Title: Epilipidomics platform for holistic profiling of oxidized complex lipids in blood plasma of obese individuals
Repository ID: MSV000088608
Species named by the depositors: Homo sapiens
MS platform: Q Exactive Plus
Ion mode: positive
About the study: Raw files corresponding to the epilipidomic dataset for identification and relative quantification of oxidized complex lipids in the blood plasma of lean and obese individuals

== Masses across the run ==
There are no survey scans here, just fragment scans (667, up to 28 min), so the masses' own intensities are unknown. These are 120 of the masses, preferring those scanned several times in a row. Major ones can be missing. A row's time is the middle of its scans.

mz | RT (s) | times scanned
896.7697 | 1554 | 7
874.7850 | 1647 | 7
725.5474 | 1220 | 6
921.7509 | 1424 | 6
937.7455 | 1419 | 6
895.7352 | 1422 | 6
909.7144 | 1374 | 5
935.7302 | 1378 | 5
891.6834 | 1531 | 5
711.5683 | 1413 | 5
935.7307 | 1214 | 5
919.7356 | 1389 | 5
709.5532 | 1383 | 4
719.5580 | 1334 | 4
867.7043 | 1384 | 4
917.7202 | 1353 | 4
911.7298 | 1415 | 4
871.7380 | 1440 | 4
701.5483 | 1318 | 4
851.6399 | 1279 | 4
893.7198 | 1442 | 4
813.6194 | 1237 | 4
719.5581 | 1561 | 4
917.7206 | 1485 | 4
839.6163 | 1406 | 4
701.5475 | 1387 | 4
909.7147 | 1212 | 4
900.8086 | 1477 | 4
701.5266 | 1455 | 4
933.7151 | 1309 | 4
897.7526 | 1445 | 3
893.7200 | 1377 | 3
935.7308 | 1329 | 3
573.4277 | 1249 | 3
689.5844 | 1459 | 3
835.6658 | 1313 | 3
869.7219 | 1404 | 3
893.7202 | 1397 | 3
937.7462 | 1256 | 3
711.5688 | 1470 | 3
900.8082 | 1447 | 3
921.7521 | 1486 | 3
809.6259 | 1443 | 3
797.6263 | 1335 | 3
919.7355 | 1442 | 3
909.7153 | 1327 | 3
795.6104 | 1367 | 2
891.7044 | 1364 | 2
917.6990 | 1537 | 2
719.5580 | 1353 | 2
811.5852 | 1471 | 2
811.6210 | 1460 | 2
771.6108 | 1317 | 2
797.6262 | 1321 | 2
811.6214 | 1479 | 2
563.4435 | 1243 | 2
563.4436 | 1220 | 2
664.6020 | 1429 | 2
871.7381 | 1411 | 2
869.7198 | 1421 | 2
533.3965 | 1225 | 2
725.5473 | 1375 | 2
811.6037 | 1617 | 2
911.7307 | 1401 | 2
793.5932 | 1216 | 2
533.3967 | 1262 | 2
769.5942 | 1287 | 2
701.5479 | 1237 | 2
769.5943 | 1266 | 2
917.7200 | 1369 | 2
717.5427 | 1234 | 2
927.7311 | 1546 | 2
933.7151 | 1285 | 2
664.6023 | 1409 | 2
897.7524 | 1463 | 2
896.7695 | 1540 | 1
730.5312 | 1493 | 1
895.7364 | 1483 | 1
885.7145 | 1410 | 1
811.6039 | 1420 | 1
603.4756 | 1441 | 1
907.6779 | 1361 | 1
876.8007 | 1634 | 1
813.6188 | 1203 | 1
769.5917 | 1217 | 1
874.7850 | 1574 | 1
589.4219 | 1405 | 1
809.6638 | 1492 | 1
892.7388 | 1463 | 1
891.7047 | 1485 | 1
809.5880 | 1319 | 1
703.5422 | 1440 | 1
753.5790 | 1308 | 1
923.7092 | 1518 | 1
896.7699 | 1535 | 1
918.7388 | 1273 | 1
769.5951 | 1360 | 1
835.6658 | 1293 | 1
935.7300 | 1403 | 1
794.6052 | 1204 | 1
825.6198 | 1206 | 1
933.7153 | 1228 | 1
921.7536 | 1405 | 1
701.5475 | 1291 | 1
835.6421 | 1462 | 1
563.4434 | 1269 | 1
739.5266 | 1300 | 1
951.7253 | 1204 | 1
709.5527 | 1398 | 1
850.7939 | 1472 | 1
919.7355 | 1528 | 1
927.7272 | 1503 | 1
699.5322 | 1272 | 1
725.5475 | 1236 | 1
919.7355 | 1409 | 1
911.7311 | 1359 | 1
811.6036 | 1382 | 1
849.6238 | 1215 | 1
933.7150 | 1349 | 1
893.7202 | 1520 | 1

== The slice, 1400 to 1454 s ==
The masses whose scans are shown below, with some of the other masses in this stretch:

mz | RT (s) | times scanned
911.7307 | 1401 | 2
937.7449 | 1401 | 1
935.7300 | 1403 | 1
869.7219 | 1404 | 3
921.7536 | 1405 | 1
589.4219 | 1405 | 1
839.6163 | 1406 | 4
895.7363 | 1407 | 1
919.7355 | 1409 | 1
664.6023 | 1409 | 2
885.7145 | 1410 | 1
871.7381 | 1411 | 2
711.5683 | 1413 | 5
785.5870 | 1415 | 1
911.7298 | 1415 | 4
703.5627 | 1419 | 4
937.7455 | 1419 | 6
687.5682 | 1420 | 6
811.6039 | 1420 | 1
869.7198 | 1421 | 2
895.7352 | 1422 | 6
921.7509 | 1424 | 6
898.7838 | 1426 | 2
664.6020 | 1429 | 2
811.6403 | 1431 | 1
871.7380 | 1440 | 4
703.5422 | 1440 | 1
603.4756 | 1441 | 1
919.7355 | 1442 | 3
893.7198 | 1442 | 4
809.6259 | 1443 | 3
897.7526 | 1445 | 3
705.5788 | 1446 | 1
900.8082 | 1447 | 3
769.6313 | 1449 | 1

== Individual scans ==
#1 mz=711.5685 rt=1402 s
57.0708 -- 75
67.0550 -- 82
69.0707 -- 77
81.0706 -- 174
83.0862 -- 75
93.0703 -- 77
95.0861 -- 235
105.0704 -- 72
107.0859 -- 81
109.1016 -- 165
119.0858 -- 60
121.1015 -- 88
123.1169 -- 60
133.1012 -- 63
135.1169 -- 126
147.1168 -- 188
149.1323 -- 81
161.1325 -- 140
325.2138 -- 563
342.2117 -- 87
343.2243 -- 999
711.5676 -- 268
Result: Ion formula probably C47H76NaO3+.

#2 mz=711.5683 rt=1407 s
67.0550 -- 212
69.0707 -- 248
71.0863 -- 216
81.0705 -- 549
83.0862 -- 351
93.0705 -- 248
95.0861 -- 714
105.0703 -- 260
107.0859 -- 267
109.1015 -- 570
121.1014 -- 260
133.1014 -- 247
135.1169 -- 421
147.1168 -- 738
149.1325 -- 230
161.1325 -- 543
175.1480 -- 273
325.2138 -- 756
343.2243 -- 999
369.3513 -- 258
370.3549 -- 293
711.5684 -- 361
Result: Ion formula probably C47H76NaO3+. (p = 0.56).
Peak formulas, by exact mass: 67.0550: C5H7+; 69.0707: C5H9+; 71.0863: C5H11+; 81.0705: C6H9+; 83.0862: C6H11+; 93.0705: C7H9+; 95.0861: C7H11+; 105.0703: C8H9+; 107.0859: C8H11+; 109.1015: C8H13+; 149.1325: C11H17+; 161.1325: C12H17+; 175.1480: C13H19+; 711.5684: C47H76NaO3+ precursor

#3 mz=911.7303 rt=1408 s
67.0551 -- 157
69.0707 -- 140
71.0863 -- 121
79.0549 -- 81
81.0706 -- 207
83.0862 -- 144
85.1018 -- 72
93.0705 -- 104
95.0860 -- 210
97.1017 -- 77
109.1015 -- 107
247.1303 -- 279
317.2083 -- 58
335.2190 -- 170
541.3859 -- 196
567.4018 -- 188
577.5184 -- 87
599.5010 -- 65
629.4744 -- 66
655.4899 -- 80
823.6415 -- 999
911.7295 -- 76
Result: Small ions: 109.1015 C8H13+, 97.1017 C7H13+, 95.0860 C7H11+, 93.0705 C7H9+, 85.1018 C6H13+, 83.0862 C6H11+, 81.0706 C6H9+, 79.0549 C6H7+, 71.0863 C5H11+, 69.0707 C5H9+, 67.0551 C5H7+.

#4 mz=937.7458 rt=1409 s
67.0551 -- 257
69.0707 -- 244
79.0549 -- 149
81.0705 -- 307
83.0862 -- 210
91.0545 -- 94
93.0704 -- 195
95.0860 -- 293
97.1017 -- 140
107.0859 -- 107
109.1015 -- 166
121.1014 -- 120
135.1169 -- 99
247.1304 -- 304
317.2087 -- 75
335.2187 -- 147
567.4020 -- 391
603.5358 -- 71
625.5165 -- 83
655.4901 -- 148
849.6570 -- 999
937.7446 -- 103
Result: Ion formula probably C57H102NaO8+. (p = 0.68).
Peak formulas, by exact mass: 67.0551: C5H7+; 69.0707: C5H9+; 79.0549: C6H7+; 81.0705: C6H9+; 83.0862: C6H11+; 91.0545: C7H7+; 93.0704: C7H9+; 95.0860: C7H11+; 97.1017: C7H13+; 107.0859: C8H11+; 109.1015: C8H13+; 937.7446: C57H102NaO8+ precursor

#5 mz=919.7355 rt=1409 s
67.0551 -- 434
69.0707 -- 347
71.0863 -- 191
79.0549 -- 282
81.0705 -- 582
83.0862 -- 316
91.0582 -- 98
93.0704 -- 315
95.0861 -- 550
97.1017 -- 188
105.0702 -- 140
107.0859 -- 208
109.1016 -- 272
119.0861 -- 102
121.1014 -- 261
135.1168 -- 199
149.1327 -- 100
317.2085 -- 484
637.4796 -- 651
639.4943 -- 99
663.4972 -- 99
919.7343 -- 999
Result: Small ions: 149.1327 C11H17+, 119.0861 C9H11+, 109.1016 C8H13+, 107.0859 C8H11+, 105.0702 C8H9+, 97.1017 C7H13+, 95.0861 C7H11+, 93.0704 C7H9+, 83.0862 C6H11+, 81.0705 C6H9+, 79.0549 C6H7+, 71.0863 C5H11+, 69.0707 C5H9+, 67.0551 C5H7+.

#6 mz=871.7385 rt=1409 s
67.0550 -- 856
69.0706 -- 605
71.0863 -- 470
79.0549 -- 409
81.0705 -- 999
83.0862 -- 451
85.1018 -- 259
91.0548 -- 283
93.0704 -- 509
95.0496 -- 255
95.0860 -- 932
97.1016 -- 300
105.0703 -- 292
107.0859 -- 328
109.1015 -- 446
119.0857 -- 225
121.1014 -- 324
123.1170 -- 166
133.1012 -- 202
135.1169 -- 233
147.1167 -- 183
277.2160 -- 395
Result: Ion formula probably C55H99O7+.
Peak formulas, by exact mass: 67.0550: C5H7+; 69.0706: C5H9+; 71.0863: C5H11+; 79.0549: C6H7+; 81.0705: C6H9+; 83.0862: C6H11+; 85.1018: C6H13+; 91.0548: C7H7+; 93.0704: C7H9+; 95.0496: C6H7O+; 95.0860: C7H11+; 97.1016: C7H13+; 105.0703: C8H9+; 107.0859: C8H11+; 109.1015: C8H13+; 119.0857: C9H11+

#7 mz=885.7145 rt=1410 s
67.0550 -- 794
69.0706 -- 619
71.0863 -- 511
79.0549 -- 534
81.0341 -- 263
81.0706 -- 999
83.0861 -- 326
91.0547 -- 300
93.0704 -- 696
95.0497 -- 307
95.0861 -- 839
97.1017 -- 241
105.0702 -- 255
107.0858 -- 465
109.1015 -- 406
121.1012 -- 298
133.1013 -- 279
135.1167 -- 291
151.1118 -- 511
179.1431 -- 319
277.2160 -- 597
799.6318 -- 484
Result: Small ions: 109.1015 C8H13+, 107.0858 C8H11+, 105.0702 C8H9+, 97.1017 C7H13+, 95.0861 C7H11+, 95.0497 C6H7O+, 93.0704 C7H9+, 91.0547 C7H7+, 83.0861 C6H11+, 81.0706 C6H9+, 81.0341 C5H5O+, 79.0549 C6H7+, 71.0863 C5H11+, 69.0706 C5H9+, 67.0550 C5H7+. Possible markers: 91.0547 (benzyl or tropylium).

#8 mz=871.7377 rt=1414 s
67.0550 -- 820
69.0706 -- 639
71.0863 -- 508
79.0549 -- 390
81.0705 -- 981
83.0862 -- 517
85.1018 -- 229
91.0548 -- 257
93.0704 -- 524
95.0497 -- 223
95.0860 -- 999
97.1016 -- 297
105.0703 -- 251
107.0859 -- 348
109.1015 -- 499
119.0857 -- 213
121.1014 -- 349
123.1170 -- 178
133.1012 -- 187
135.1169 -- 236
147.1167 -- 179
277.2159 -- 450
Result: Ion formula probably C55H99O7+.
Peak formulas, by exact mass: 67.0550: C5H7+; 69.0706: C5H9+; 71.0863: C5H11+; 79.0549: C6H7+; 81.0705: C6H9+; 83.0862: C6H11+; 85.1018: C6H13+; 91.0548: C7H7+; 93.0704: C7H9+; 95.0497: C6H7O+; 95.0860: C7H11+; 97.1016: C7H13+; 105.0703: C8H9+; 107.0859: C8H11+; 109.1015: C8H13+; 119.0857: C9H11+

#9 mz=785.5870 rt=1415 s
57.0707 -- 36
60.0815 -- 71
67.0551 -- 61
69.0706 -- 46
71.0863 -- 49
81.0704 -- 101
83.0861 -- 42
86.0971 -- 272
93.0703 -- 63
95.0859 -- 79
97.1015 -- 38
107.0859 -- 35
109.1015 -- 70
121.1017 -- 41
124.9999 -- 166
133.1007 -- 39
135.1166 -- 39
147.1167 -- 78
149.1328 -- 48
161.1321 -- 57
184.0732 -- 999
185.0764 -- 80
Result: Small ions: 109.1015 C8H13+, 95.0859 C7H11+, 93.0703 C7H9+, 86.0971 C5H12N+, 81.0704 C6H9+, 67.0551 C5H7+, 60.0815 C3H10N+.

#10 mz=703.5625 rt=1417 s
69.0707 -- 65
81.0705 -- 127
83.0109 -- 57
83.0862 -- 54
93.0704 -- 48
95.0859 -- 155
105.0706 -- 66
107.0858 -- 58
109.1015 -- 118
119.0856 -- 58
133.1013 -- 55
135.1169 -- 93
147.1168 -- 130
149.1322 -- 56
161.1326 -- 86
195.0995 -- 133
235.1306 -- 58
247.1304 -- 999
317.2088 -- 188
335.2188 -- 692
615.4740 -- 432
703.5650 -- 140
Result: Ion formula probably C45H76NaO4+.

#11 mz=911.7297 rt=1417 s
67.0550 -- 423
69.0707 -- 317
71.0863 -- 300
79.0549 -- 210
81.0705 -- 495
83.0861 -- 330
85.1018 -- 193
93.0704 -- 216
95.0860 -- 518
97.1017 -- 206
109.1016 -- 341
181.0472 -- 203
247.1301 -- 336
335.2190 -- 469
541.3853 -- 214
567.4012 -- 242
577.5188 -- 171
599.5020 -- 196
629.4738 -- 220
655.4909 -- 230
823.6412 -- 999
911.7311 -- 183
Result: Ion formula probably C55H100NaO8+. (p = 0.53).
Peak formulas, by exact mass: 67.0550: C5H7+; 69.0707: C5H9+; 71.0863: C5H11+; 79.0549: C6H7+; 81.0705: C6H9+; 83.0861: C6H11+; 85.1018: C6H13+; 93.0704: C7H9+; 95.0860: C7H11+; 97.1017: C7H13+; 109.1016: C8H13+; 181.0472: C7H10NaO4+; 577.5188: C35H70NaO4+; 599.5020: C37H68NaO4+; 911.7311: C55H100NaO8+ precursor

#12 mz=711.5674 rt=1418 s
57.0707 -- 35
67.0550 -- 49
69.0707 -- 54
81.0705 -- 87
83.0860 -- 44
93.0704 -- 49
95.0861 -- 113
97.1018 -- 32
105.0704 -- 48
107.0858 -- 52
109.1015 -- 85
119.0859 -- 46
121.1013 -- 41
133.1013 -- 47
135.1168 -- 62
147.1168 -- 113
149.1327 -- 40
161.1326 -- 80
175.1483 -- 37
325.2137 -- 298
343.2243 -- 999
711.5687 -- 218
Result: Ion formula probably C47H76NaO3+.

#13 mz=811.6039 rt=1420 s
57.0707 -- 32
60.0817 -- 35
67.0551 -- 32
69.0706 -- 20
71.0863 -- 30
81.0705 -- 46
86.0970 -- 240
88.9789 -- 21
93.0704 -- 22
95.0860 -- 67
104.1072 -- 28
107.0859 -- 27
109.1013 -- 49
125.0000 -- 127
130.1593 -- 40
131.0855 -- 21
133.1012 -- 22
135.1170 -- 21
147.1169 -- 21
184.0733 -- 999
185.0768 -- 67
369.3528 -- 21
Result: A weak lead: PC 38:4, C46H84NO8P, [M+H]+. What was isolated is the M+1 isotope of that ion. (p = 0.58)

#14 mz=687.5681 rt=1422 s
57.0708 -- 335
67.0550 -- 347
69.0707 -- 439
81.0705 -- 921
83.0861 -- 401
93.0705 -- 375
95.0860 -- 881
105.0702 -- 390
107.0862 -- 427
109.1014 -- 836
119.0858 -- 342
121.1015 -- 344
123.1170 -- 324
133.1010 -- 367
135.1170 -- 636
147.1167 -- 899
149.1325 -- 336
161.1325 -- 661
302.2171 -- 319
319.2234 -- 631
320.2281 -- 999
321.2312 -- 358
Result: Ion formula probably C45H76NaO3+. This scan alone may not settle the call. (p = 0.75).
Peak formulas, by exact mass: 57.0708: C4H9+; 67.0550: C5H7+; 69.0707: C5H9+; 81.0705: C6H9+; 83.0861: C6H11+; 93.0705: C7H9+; 95.0860: C7H11+; 105.0702: C8H9+; 107.0862: C8H11+; 109.1014: C8H13+; 119.0858: C9H11+; 149.1325: C11H17+; 161.1325: C12H17+

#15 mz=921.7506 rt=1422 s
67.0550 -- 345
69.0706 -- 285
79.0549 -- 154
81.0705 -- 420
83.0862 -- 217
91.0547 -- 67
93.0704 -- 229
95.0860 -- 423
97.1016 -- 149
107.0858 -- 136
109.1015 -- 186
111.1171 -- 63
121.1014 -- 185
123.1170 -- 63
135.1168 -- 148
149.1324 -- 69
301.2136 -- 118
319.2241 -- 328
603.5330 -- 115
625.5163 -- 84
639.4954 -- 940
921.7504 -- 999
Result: Ion formula probably C57H102NaO7+. (p = 0.85). Likely class: Glycerolipids.
Peak formulas, by exact mass: 67.0550: C5H7+; 69.0706: C5H9+; 79.0549: C6H7+; 81.0705: C6H9+; 83.0862: C6H11+; 91.0547: C7H7+; 93.0704: C7H9+; 95.0860: C7H11+; 97.1016: C7H13+; 107.0858: C8H11+; 109.1015: C8H13+; 111.1171: C8H15+; 149.1324: C11H17+; 603.5330: C37H72NaO4+; 921.7504: C57H102NaO7+ precursor

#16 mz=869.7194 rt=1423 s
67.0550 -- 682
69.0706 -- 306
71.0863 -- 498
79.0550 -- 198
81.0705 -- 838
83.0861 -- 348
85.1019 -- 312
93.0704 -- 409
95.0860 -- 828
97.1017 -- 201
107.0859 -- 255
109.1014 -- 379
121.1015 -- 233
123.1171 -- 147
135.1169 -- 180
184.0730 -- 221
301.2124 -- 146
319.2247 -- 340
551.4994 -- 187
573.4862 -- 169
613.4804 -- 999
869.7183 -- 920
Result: Small ions: 109.1014 C8H13+, 107.0859 C8H11+, 97.1017 C7H13+, 95.0860 C7H11+, 93.0704 C7H9+, 85.1019 C6H13+, 83.0861 C6H11+, 81.0705 C6H9+, 79.0550 C6H7+, 71.0863 C5H11+, 69.0706 C5H9+, 67.0550 C5H7+.

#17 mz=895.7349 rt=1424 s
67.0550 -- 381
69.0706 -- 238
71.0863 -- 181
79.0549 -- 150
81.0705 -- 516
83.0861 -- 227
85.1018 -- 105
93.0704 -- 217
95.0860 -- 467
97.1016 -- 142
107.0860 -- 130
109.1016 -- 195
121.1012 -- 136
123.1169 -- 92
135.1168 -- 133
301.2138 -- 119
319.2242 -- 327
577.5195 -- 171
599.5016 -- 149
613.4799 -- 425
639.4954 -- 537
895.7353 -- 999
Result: The ion is C55H100NaO7+. (p = 0.94). Likely class: Glycerolipids.
Peak formulas, by exact mass: 67.0550: C5H7+; 69.0706: C5H9+; 71.0863: C5H11+; 79.0549: C6H7+; 81.0705: C6H9+; 83.0861: C6H11+; 85.1018: C6H13+; 93.0704: C7H9+; 95.0860: C7H11+; 97.1016: C7H13+; 107.0860: C8H11+; 109.1016: C8H13+; 599.5016: C37H68NaO4+; 895.7353: C55H100NaO7+ precursor

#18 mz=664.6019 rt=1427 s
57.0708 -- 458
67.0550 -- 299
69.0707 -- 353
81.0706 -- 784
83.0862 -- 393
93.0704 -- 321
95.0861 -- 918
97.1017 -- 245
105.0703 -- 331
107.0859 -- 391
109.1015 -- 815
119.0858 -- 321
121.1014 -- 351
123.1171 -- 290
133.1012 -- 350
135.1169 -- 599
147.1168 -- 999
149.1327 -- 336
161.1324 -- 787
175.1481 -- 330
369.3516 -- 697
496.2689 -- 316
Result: [M+NH4]+ of CE 18:3, C45H74O2 (rule-based lipid annotation).
Peak formulas, by exact mass: 57.0708: C4H9+; 67.0550: C5H7+; 69.0707: C5H9+; 81.0706: C6H9+; 83.0862: C6H11+; 93.0704: C7H9+; 95.0861: C7H11+; 97.1017: C7H13+; 105.0703: C8H9+; 107.0859: C8H11+; 109.1015: C8H13+; 119.0858: C9H11+; 149.1327: C11H17+; 161.1324: C12H17+; 175.1481: C13H19+

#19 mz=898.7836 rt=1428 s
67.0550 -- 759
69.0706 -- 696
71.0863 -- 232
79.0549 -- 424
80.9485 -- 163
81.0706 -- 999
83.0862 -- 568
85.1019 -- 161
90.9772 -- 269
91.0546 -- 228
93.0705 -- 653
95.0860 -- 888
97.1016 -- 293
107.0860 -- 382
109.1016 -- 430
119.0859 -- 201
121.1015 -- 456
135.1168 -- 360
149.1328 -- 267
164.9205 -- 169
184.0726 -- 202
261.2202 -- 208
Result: C57H104NO6+; most likely C57H100O6 as [M+NH4]+. No structure assigned. (p = 0.89). Likely class: Glycerolipids.
Peak formulas, by exact mass: 67.0550: C5H7+; 69.0706: C5H9+; 71.0863: C5H11+; 79.0549: C6H7+; 81.0706: C6H9+; 83.0862: C6H11+; 85.1019: C6H13+; 91.0546: C7H7+; 93.0705: C7H9+; 95.0860: C7H11+; 97.1016: C7H13+; 107.0860: C8H11+; 109.1016: C8H13+; 119.0859: C9H11+; 149.1328: C11H17+

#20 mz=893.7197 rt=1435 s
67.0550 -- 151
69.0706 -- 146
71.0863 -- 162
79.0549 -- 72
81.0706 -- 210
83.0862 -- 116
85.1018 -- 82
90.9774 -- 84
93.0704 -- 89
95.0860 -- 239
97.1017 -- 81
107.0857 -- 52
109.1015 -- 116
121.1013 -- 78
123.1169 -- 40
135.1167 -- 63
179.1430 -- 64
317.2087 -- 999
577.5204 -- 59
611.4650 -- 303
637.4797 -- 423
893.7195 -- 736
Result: The ion is C55H98NaO7+. (p = 0.93). Likely class: Glycerolipids.
Peak formulas, by exact mass: 67.0550: C5H7+; 69.0706: C5H9+; 71.0863: C5H11+; 79.0549: C6H7+; 81.0706: C6H9+; 83.0862: C6H11+; 85.1018: C6H13+; 93.0704: C7H9+; 95.0860: C7H11+; 97.1017: C7H13+; 107.0857: C8H11+; 109.1015: C8H13+; 179.1430: C12H19O+; 611.4650: C37H64NaO5+; 893.7195: C55H98NaO7+ precursor

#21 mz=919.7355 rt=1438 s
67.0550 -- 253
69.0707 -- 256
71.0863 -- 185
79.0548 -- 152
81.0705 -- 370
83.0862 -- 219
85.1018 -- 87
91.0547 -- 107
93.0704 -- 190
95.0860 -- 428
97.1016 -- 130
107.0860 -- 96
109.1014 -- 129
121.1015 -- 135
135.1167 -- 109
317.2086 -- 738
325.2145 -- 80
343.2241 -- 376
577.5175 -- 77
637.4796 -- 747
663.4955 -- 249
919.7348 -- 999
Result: The ion is C57H100NaO7+. (p = 0.91). Likely class: Glycerolipids.
Peak formulas, by exact mass: 67.0550: C5H7+; 69.0707: C5H9+; 71.0863: C5H11+; 79.0548: C6H7+; 81.0705: C6H9+; 83.0862: C6H11+; 85.1018: C6H13+; 91.0547: C7H7+; 93.0704: C7H9+; 95.0860: C7H11+; 97.1016: C7H13+; 107.0860: C8H11+; 109.1014: C8H13+; 325.2145: C20H30NaO2+; 577.5175: C35H70NaO4+; 919.7348: C57H100NaO7+ precursor

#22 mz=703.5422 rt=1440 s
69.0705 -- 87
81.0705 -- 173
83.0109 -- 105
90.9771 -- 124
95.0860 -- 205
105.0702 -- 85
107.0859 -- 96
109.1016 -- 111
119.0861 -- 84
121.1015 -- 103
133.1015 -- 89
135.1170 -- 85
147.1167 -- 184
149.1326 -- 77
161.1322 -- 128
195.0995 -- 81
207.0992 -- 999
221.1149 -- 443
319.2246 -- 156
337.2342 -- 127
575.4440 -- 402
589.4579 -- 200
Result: Small ions: 149.1326 C11H17+, 119.0861 C9H11+, 109.1016 C8H13+, 107.0859 C8H11+, 105.0702 C8H9+, 95.0860 C7H11+, 81.0705 C6H9+, 69.0705 C5H9+.

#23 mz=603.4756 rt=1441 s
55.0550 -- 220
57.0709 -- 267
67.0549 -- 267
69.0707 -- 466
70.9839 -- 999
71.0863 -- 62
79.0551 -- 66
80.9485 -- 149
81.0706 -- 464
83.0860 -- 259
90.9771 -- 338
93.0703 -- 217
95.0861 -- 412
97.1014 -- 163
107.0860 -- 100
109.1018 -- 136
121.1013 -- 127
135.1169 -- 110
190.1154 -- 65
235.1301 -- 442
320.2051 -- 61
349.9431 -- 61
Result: Small ions: 109.1018 C8H13+, 107.0860 C8H11+, 97.1014 C7H13+, 95.0861 C7H11+, 93.0703 C7H9+, 83.0860 C6H11+, 81.0706 C6H9+, 79.0551 C6H7+, 71.0863 C5H11+, 69.0707 C5H9+, 67.0549 C5H7+, 55.0550 C4H7+.

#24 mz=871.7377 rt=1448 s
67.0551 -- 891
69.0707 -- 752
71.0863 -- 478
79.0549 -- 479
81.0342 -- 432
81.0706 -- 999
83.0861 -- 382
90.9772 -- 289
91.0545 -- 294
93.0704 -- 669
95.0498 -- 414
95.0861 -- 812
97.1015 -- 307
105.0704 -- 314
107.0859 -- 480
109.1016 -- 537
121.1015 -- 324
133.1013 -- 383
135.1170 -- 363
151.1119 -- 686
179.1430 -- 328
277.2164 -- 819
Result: C55H99O7+; most likely C55H98O7 as [M+H]+. No structure assigned. (p = 0.85). Likely class: Glycerolipids. This scan alone may not settle the call.
Peak formulas, by exact mass: 67.0551: C5H7+; 69.0707: C5H9+; 71.0863: C5H11+; 79.0549: C6H7+; 81.0342: C5H5O+; 81.0706: C6H9+; 83.0861: C6H11+; 91.0545: C7H7+; 93.0704: C7H9+; 95.0498: C6H7O+; 95.0861: C7H11+; 97.1015: C7H13+; 105.0704: C8H9+; 107.0859: C8H11+; 109.1016: C8H13+; 151.1119: C10H15O+; 179.1430: C12H19O+; 277.2164: C18H29O2+

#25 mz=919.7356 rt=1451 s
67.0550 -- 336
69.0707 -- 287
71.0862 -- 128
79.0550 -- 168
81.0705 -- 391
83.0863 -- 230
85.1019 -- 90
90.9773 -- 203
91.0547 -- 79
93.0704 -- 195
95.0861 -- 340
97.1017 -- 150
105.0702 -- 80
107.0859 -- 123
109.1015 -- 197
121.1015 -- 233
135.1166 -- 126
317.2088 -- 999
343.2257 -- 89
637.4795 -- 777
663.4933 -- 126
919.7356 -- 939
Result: The ion is C57H100NaO7+. (p = 0.91). Likely class: Glycerolipids.
Peak formulas, by exact mass: 67.0550: C5H7+; 69.0707: C5H9+; 71.0862: C5H11+; 79.0550: C6H7+; 81.0705: C6H9+; 83.0863: C6H11+; 85.1019: C6H13+; 91.0547: C7H7+; 93.0704: C7H9+; 95.0861: C7H11+; 97.1017: C7H13+; 105.0702: C8H9+; 107.0859: C8H11+; 109.1015: C8H13+; 343.2257: C20H32NaO3+; 919.7356: C57H100NaO7+ precursor

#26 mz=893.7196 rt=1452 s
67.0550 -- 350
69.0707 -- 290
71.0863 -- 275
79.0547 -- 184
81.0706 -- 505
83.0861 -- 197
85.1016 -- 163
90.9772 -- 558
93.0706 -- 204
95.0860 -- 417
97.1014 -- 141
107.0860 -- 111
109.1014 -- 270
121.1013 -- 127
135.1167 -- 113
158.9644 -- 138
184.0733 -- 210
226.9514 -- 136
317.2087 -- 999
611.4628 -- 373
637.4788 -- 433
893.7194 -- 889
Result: Appears at about the same time as scan 24, and together they fit one molecule, C55H98O7, as [M+H]+ there and [M+Na]+ here. So this ion is probably C55H98NaO7+.
Peak formulas, by exact mass: 67.0550: C5H7+; 69.0707: C5H9+; 71.0863: C5H11+; 79.0547: C6H7+; 81.0706: C6H9+; 83.0861: C6H11+; 85.1016: C6H13+; 93.0706: C7H9+; 95.0860: C7H11+; 97.1014: C7H13+; 107.0860: C8H11+; 109.1014: C8H13+; 893.7194: C55H98NaO7+ precursor

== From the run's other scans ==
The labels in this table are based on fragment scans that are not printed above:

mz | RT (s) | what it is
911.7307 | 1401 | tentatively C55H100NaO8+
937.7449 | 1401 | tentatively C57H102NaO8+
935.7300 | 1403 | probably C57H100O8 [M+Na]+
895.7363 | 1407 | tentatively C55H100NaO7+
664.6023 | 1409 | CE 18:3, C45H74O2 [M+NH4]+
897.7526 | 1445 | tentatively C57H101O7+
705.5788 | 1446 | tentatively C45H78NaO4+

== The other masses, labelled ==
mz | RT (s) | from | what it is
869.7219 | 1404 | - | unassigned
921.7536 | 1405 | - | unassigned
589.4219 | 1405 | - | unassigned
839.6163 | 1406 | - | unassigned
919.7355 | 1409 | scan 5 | unassigned
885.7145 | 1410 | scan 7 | unassigned
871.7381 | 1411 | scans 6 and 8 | tentatively C55H99O7+
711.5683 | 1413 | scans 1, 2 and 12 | tentatively C47H76NaO3+
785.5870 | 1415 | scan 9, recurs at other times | unassigned (perhaps background, or a peak's tail)
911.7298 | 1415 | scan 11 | tentatively C55H100NaO8+
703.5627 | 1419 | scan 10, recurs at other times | tentatively C45H76NaO4+ (perhaps background, or a peak's tail)
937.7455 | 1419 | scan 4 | tentatively C57H102NaO8+
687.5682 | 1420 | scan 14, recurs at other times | tentatively C45H76NaO3+ (perhaps background, or a peak's tail)
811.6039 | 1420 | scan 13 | perhaps an isotope peak of C46H85NO8P+
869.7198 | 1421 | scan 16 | unassigned
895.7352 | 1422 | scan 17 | C55H100NaO7+
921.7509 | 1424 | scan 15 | tentatively C57H102NaO7+
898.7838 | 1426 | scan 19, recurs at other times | probably C57H100O6 [M+NH4]+ (perhaps background, or a peak's tail)
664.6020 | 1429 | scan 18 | CE 18:3, C45H74O2 [M+NH4]+
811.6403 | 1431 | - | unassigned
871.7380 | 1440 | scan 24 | probably C55H98O7 [M+H]+
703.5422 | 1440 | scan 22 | unassigned
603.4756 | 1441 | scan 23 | unassigned
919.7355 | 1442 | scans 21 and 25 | C57H100NaO7+
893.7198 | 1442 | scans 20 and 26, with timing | probably [M+Na]+ of the molecule that gives 871.7380 (C55H98O7)
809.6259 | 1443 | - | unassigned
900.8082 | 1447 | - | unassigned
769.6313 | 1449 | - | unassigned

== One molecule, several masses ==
- At 1440 s, 2 masses probably come from one molecule, C55H98O7: 871.7380 [M+H]+ and 893.7198 [M+Na]+.